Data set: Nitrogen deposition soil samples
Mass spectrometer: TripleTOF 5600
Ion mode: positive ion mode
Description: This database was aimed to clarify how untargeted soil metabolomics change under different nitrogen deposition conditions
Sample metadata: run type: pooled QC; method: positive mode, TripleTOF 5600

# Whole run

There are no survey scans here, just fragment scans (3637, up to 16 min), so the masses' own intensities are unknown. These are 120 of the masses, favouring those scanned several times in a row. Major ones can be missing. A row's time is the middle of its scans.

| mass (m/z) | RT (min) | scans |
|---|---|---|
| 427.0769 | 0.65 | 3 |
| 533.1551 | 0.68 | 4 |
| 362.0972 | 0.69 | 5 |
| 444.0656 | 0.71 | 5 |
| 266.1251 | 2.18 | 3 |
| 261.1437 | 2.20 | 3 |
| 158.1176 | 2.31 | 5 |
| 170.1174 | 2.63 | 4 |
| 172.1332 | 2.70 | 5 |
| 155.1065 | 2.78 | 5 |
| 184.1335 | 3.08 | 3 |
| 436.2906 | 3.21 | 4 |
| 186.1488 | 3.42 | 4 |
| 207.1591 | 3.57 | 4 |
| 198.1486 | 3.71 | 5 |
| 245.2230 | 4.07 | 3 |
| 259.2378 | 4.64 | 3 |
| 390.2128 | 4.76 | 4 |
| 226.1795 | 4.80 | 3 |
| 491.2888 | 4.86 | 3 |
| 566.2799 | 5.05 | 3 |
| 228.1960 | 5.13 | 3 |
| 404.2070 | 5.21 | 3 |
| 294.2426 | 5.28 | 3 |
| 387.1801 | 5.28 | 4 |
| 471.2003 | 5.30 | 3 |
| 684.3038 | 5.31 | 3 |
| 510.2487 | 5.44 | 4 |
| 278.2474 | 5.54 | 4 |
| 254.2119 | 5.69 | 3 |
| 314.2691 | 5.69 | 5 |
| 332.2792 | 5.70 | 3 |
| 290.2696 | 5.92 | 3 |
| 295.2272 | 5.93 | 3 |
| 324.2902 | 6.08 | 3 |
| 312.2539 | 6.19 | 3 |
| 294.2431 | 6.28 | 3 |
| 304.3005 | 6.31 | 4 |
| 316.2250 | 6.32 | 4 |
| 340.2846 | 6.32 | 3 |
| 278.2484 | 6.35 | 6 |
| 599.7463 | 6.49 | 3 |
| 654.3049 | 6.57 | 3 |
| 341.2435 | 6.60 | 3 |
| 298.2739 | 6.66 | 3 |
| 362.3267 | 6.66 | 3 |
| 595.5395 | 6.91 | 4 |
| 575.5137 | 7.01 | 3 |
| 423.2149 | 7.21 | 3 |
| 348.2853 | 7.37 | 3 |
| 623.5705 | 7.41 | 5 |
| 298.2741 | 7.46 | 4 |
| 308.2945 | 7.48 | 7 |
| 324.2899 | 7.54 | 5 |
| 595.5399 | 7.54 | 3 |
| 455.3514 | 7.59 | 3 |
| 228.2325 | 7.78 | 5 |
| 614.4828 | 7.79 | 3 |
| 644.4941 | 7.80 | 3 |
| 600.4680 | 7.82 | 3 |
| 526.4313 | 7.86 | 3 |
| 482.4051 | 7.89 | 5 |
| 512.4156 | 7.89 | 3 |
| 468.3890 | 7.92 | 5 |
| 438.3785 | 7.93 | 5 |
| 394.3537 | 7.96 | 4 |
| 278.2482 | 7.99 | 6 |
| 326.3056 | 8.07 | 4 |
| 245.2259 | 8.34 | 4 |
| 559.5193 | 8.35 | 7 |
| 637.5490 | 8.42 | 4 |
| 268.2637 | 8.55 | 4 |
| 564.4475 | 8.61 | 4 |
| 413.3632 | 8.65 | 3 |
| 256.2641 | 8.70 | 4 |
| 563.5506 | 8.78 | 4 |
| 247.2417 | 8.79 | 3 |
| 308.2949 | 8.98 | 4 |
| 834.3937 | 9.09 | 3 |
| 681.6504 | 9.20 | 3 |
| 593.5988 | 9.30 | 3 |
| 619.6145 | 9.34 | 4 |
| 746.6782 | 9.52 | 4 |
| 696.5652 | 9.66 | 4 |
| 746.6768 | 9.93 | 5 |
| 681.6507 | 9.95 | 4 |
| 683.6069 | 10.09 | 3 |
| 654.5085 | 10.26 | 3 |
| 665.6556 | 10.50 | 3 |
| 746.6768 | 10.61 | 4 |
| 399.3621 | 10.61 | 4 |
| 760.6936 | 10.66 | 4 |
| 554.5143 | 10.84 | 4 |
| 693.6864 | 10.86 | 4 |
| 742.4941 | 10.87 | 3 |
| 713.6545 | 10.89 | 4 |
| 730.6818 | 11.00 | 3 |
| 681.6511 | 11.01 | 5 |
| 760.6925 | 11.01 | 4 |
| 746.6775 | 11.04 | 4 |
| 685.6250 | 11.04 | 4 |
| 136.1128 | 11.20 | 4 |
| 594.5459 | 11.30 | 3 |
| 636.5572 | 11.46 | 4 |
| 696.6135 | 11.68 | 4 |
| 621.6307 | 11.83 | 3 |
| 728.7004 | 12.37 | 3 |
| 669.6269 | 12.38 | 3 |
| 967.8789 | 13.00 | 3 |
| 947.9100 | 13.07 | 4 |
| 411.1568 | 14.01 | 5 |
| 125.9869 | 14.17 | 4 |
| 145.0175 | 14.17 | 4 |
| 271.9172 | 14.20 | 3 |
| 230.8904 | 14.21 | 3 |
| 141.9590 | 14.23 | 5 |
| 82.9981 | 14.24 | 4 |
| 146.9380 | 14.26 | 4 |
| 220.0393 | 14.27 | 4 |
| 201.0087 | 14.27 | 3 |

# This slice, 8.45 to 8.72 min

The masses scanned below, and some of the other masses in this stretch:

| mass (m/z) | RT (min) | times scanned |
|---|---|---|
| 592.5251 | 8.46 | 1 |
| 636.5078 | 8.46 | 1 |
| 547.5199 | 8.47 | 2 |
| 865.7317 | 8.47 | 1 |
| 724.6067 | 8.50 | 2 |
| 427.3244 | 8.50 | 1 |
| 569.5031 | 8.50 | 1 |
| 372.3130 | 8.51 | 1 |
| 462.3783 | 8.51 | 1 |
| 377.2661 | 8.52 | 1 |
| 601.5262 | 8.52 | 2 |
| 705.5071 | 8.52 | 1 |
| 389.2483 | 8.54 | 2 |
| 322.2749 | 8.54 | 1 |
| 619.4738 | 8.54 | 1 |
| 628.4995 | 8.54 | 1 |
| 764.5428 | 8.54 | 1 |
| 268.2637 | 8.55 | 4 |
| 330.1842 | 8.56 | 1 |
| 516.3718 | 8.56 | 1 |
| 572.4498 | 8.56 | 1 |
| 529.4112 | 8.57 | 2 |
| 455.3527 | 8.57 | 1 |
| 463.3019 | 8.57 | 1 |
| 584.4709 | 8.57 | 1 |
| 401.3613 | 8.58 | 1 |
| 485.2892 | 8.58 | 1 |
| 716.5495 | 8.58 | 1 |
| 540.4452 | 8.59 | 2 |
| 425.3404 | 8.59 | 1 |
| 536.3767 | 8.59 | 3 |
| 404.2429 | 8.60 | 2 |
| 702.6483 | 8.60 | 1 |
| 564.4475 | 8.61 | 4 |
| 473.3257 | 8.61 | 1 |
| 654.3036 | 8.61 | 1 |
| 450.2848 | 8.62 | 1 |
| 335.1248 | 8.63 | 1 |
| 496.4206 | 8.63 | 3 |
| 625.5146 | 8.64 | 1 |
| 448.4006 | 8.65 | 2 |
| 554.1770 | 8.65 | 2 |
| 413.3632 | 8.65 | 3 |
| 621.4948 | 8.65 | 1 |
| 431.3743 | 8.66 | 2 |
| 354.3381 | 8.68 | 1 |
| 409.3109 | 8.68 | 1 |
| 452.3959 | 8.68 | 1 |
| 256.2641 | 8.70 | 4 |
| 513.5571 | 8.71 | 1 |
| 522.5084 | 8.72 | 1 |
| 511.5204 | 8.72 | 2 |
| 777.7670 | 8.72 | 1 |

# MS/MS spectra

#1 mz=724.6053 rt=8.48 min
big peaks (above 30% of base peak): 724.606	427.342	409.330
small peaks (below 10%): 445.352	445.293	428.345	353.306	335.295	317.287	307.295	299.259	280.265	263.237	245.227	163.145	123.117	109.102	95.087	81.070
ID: Ranked ion formulas (unconfirmed): C43H82NO7+ 0.55. Top candidate: [M+H]+ of C43H81NO7. If C43H82NO7+: peaks explained: 445.352 C25H49O6+, 427.342 C25H47O5+, 409.330 C25H45O4+, 353.306 C22H41O3+, 280.265 C18H34NO+, 263.237 C18H31O+. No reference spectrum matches.

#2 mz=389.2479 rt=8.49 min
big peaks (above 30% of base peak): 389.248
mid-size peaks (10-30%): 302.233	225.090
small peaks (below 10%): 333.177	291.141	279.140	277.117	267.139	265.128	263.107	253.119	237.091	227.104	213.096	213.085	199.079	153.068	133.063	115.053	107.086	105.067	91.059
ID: Ion formula probably C27H33O2+.

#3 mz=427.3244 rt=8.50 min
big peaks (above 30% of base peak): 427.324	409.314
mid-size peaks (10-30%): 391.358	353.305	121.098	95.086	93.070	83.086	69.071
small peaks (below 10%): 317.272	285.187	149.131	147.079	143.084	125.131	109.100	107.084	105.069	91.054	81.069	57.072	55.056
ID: Ion formula probably C28H43O3+. This scan alone may not settle the call.

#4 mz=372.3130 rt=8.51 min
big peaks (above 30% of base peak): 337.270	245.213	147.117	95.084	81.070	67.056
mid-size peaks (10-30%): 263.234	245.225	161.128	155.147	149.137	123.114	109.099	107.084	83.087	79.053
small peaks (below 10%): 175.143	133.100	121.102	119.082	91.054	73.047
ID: The ion is C21H42NO4+. This scan alone may not settle the call.

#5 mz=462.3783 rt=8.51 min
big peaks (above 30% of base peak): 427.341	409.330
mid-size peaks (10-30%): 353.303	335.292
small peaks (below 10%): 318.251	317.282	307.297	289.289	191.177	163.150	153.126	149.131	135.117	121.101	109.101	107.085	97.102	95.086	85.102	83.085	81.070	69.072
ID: Likely the lipid MG 22:1;O2 (C25H48O6, [M+NH4]+).
Peak formulas, by exact mass:
- 427.341: C25H47O5+
- 409.330: C25H45O4+
- 353.303: C22H41O3+
- 335.292: C22H39O2+
- 121.101: C9H13+
- 109.101: C8H13+
- 95.086: C7H11+

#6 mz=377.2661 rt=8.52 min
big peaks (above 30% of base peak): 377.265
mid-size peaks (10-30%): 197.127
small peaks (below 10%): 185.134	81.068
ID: Ion formula probably C21H38NaO4+. This ion alone may not settle the call.

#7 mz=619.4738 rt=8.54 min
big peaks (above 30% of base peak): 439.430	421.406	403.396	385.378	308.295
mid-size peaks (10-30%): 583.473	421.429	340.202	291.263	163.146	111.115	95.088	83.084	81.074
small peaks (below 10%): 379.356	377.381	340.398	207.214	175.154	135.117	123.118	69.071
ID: Ion formula probably C34H67O9+. This scan alone may not settle the call.

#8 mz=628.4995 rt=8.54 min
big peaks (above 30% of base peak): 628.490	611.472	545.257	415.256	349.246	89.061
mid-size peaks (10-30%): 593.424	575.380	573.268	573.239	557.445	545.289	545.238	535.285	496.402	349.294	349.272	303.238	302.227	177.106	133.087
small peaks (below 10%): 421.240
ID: Losses from the precursor: NH3 to 611.472. Fragments with one fitting formula: 89.061 C4H9O2+. Commonly read as 89.061 (polyethylene glycol unit), though other structures fit. No confident formula. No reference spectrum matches.

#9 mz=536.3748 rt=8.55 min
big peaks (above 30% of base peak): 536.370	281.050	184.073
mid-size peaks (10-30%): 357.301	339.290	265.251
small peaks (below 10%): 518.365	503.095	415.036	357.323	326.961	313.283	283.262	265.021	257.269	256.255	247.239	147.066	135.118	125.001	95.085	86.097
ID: Ion formula probably C27H55NO7P+.
Peak formulas, by exact mass:
- 536.370: C27H55NO7P+ (precursor)
- 518.365: C27H53NO6P+
- 357.301: C21H41O4+
- 339.290: C21H39O3+
- 283.262: C18H35O2+
- 265.251: C18H33O+
- 184.073: C5H15NO4P+
- 147.066: C6H11O4+
- 135.118: C10H15+
- 125.001: C2H6O4P+
- 86.097: C5H12N+

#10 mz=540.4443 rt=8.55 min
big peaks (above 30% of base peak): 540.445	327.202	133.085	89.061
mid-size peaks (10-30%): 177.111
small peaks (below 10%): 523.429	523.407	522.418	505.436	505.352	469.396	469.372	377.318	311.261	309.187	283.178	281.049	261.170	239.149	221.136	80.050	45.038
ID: Tentatively CCCCCCCCCCCCCCOCCOCCOCCOCCOCCOCCOCCO or a related isomer (C28H58O8, [M+NH4]+).
Peak formulas, by exact mass:
- 540.445: C28H62NO8+ (precursor)
- 327.202: C14H31O8+

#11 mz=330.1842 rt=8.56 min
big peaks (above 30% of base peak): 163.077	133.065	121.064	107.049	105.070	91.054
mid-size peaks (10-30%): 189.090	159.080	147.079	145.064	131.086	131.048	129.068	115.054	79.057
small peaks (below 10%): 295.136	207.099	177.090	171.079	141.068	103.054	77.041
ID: Fragments with one fitting formula: 131.086 C10H11+, 115.054 C9H7+, 105.070 C8H9+, 103.054 C8H7+, 91.054 C7H7+. Commonly read as 91.054 (benzyl or tropylium), though other structures fit. Ranked ion formulas (unconfirmed): C15H28N3O3S+ 0.12. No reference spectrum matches.

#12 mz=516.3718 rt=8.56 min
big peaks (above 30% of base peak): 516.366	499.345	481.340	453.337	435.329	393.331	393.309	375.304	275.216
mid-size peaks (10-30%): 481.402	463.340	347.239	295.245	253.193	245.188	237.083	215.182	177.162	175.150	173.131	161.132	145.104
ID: Losses from the precursor: NH3 to 499.345. No confident formula. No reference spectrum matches.

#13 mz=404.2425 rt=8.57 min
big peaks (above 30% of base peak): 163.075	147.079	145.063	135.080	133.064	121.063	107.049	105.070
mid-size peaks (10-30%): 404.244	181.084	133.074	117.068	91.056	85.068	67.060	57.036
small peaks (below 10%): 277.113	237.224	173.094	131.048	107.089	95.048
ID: C23H34NO5+; most likely C23H33NO5 as [M+H]+. No structure assigned.
Peak formulas, by exact mass:
- 404.244: C23H34NO5+ (precursor)
- 163.075: C10H11O2+
- 147.079: C10H11O+
- 135.080: C9H11O+
- 133.064: C9H9O+
- 107.049: C7H7O+
- 105.070: C8H9+

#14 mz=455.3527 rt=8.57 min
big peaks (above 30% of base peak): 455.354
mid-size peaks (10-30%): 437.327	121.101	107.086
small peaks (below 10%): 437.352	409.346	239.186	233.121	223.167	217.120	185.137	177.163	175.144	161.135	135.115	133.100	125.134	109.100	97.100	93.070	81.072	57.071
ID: The ion is C30H47O3+.

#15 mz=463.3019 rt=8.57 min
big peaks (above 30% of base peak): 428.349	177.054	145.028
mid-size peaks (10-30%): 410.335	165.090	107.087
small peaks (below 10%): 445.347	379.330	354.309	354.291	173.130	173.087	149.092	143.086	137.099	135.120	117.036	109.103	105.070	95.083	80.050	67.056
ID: Fragments with one fitting formula: 149.092 C5H13N2O3+, 143.086 C11H11+, 105.070 C8H9+, 80.050 C5H6N+. No confident formula. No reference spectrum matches.

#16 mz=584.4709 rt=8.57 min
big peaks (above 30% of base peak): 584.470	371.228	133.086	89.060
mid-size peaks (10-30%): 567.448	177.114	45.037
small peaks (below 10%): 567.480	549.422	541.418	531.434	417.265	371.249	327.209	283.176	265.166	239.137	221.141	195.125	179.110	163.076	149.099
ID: C30H66NO9+; most likely C30H62O9 as [M+NH4]+. No structure assigned.
Ranked candidates for C30H62O9 [M+NH4]+:
- CCCCCCCCCCCCCCOCCOCCOCCOCCOCCOCCOCCOCCO, p=0.43
- CCCCCCCCCCCCC(C)OCCOCCOCCOCCOCCOCCOCCOCCO (in silico), p=0.05
- none of these, p=0.52
Peak formulas, by exact mass:
- 584.470: C30H66NO9+ (precursor)
- 567.448: C30H63O9+
- 371.228: C16H35O9+
- 265.166: C12H25O6+
- 177.114: C8H17O4+
- 133.086: C6H13O3+
- 89.060: C4H9O2+

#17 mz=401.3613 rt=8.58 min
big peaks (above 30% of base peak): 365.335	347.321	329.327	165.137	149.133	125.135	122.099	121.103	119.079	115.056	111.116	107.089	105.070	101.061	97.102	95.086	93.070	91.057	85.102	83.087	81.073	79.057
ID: Fragments with one fitting formula: 149.133 C11H17+, 105.070 C8H9+, 101.061 C5H9O2+, 97.102 C7H13+, 95.086 C7H11+, 93.070 C7H9+, 85.102 C6H13+. No confident formula. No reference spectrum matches.

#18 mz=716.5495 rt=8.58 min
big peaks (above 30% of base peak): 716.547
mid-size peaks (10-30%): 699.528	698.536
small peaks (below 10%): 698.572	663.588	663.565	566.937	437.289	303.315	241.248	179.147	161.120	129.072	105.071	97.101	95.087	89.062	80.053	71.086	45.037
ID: Losses from the precursor: NH3 to 699.528, H2O to 698.536. Fragments with one fitting formula: 105.071 C8H9+, 97.101 C7H13+. No confident formula. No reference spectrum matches.

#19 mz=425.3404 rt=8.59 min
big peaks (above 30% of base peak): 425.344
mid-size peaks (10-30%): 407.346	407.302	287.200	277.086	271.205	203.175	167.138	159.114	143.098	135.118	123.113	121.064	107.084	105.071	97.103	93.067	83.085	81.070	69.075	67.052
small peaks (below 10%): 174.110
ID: Ion formula probably C29H45O2+.

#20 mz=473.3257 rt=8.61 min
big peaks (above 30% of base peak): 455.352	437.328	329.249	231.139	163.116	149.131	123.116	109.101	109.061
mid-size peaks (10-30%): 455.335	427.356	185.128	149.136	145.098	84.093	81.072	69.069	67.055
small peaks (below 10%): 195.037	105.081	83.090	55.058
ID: Ion formula probably C24H50KO6+. This ion alone may not settle the call.

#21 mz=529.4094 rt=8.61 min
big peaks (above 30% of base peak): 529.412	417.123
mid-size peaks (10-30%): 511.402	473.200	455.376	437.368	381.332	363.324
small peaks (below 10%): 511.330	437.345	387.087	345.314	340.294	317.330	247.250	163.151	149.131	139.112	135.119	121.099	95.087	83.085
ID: Ion formula probably C30H57O7+. This scan alone may not settle the call.

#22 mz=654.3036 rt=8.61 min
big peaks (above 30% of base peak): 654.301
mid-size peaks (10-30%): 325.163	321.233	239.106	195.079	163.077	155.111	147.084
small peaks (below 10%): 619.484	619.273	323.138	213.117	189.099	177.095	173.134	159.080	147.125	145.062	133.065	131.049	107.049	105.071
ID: Fragments with one fitting formula: 147.125 C5H15N4O+, 105.071 C8H9+. No confident formula. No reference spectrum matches.

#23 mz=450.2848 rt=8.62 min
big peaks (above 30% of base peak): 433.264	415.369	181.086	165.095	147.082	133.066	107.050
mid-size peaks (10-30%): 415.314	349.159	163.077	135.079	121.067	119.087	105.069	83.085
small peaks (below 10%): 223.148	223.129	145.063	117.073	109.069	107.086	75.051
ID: Ion formula probably C25H40NO6+. This scan alone may not settle the call.
Ranked candidates for C25H36O6 [M+NH4]+:
- COCC(O)COc1ccc(C(C)(C)c2ccc(OCC(O)COC(C)C)cc2)cc1, p=0.11
- CC(C)OCC(O)COc1ccc(Cc2ccc(OCC(O)COC(C)C)cc2)cc1 (in silico), p=0.06
- none of these, p=0.83
Peak formulas, by exact mass:
- 223.148: C17H19+
- 181.086: C10H13O3+
- 163.077: C10H11O2+
- 135.079: C9H11O+
- 133.066: C9H9O+
- 119.087: C9H11+
- 107.086: C8H11+
- 107.050: C7H7O+
- 105.069: C8H9+
- 83.085: C6H11+

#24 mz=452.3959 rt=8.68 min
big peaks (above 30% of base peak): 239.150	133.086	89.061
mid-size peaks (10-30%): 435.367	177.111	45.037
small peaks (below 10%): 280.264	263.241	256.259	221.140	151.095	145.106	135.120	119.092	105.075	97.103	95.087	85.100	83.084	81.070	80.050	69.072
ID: Likely CCCCCCCCCCCCCCOCCOCCOCCOCCOCCO or a close isomer (C24H50O6, [M+NH4]+). Class: Organooxygen compounds.
Peak formulas, by exact mass:
- 435.367: C24H51O6+
- 239.150: C10H23O6+
- 85.100: C6H13+
- 81.070: C6H9+

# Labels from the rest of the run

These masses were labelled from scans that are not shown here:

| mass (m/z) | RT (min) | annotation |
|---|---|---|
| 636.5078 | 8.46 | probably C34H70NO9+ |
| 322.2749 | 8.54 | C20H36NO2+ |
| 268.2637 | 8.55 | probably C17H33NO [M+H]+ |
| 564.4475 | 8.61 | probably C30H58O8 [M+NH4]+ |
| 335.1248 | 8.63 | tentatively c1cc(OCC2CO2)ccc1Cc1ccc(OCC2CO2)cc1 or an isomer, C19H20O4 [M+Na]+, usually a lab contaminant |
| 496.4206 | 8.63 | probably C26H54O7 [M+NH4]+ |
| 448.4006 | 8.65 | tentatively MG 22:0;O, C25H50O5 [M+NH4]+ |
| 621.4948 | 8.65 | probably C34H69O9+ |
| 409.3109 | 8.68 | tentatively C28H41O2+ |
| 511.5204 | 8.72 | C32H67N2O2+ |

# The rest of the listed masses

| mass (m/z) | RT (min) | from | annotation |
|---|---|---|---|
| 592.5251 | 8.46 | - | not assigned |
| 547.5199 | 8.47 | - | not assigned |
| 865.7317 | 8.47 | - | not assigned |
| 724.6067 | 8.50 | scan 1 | not assigned |
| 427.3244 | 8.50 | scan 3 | tentatively C28H43O3+ |
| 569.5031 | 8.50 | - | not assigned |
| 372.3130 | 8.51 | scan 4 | probably C21H42NO4+ |
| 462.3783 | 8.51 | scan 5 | likely MG 22:1;O2, C25H48O6 [M+NH4]+ |
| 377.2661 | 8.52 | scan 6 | tentatively C21H38NaO4+ |
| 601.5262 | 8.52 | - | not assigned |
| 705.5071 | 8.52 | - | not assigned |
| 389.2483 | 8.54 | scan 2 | tentatively C27H33O2+ |
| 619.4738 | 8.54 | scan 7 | tentatively C34H67O9+ |
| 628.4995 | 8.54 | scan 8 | not assigned |
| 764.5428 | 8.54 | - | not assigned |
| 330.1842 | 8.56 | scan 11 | not assigned |
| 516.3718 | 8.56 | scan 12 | not assigned |
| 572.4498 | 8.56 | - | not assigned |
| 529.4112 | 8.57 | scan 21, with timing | probably [M+H-H2O]+ of the molecule that gives 564.4475 (C30H58O8) |
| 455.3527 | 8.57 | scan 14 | probably C30H47O3+ |
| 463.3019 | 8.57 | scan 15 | not assigned |
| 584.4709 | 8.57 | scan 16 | probably C30H62O9 [M+NH4]+ |
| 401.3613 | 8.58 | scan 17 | not assigned |
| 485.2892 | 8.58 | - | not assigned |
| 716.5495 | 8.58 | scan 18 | not assigned |
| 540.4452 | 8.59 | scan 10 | tentatively CCCCCCCCCCCCCCOCCOCCOCCOCCOCCOCCOCCO or an isomer, C28H58O8 [M+NH4]+, usually a lab contaminant |
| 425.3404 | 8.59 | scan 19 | tentatively C29H45O2+ |
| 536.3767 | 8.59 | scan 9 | tentatively C27H55NO7P+ |
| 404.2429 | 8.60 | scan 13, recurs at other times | probably C23H33NO5 [M+H]+ (perhaps background, or a peak's tail) |
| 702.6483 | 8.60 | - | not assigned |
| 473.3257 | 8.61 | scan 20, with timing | probably [M+K]+ of the molecule that gives 452.3959 (likely CCCCCCCCCCCCCCOCCOCCOCCOCCOCCO or an isomer), usually a lab contaminant |
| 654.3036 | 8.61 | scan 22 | not assigned |
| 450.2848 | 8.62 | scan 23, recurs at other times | tentatively C25H40NO6+ (perhaps background, or a peak's tail) |
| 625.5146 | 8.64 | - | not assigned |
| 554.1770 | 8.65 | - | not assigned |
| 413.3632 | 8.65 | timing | probably [M+H-H2O]+ of the molecule that gives 448.4006 (tentatively MG 22:0;O) |
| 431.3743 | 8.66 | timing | probably [M+H]+ of the molecule that gives 448.4006 (tentatively MG 22:0;O) |
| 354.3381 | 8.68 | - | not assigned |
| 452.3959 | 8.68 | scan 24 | likely CCCCCCCCCCCCCCOCCOCCOCCOCCOCCO or an isomer, C24H50O6 [M+NH4]+, usually a lab contaminant |
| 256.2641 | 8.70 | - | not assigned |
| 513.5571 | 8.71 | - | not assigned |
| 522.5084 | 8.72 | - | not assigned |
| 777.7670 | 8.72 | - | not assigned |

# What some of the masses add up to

- At 8.61 min, 2 masses probably come from one molecule, C30H58O8: 564.4475 [M+NH4]+ and 529.4112 [M+H-H2O]+.
- At 8.65 min, 3 masses probably come from one molecule, tentatively MG 22:0;O (C25H50O5): 448.4006 [M+NH4]+, 431.3743 [M+H]+ and 413.3632 [M+H-H2O]+.
- At 8.68 min, 2 masses probably come from one molecule, likely CCCCCCCCCCCCCCOCCOCCOCCOCCOCCO or an isomer (C24H50O6), usually a lab contaminant: 452.3959 [M+NH4]+ and 473.3257 [M+K]+.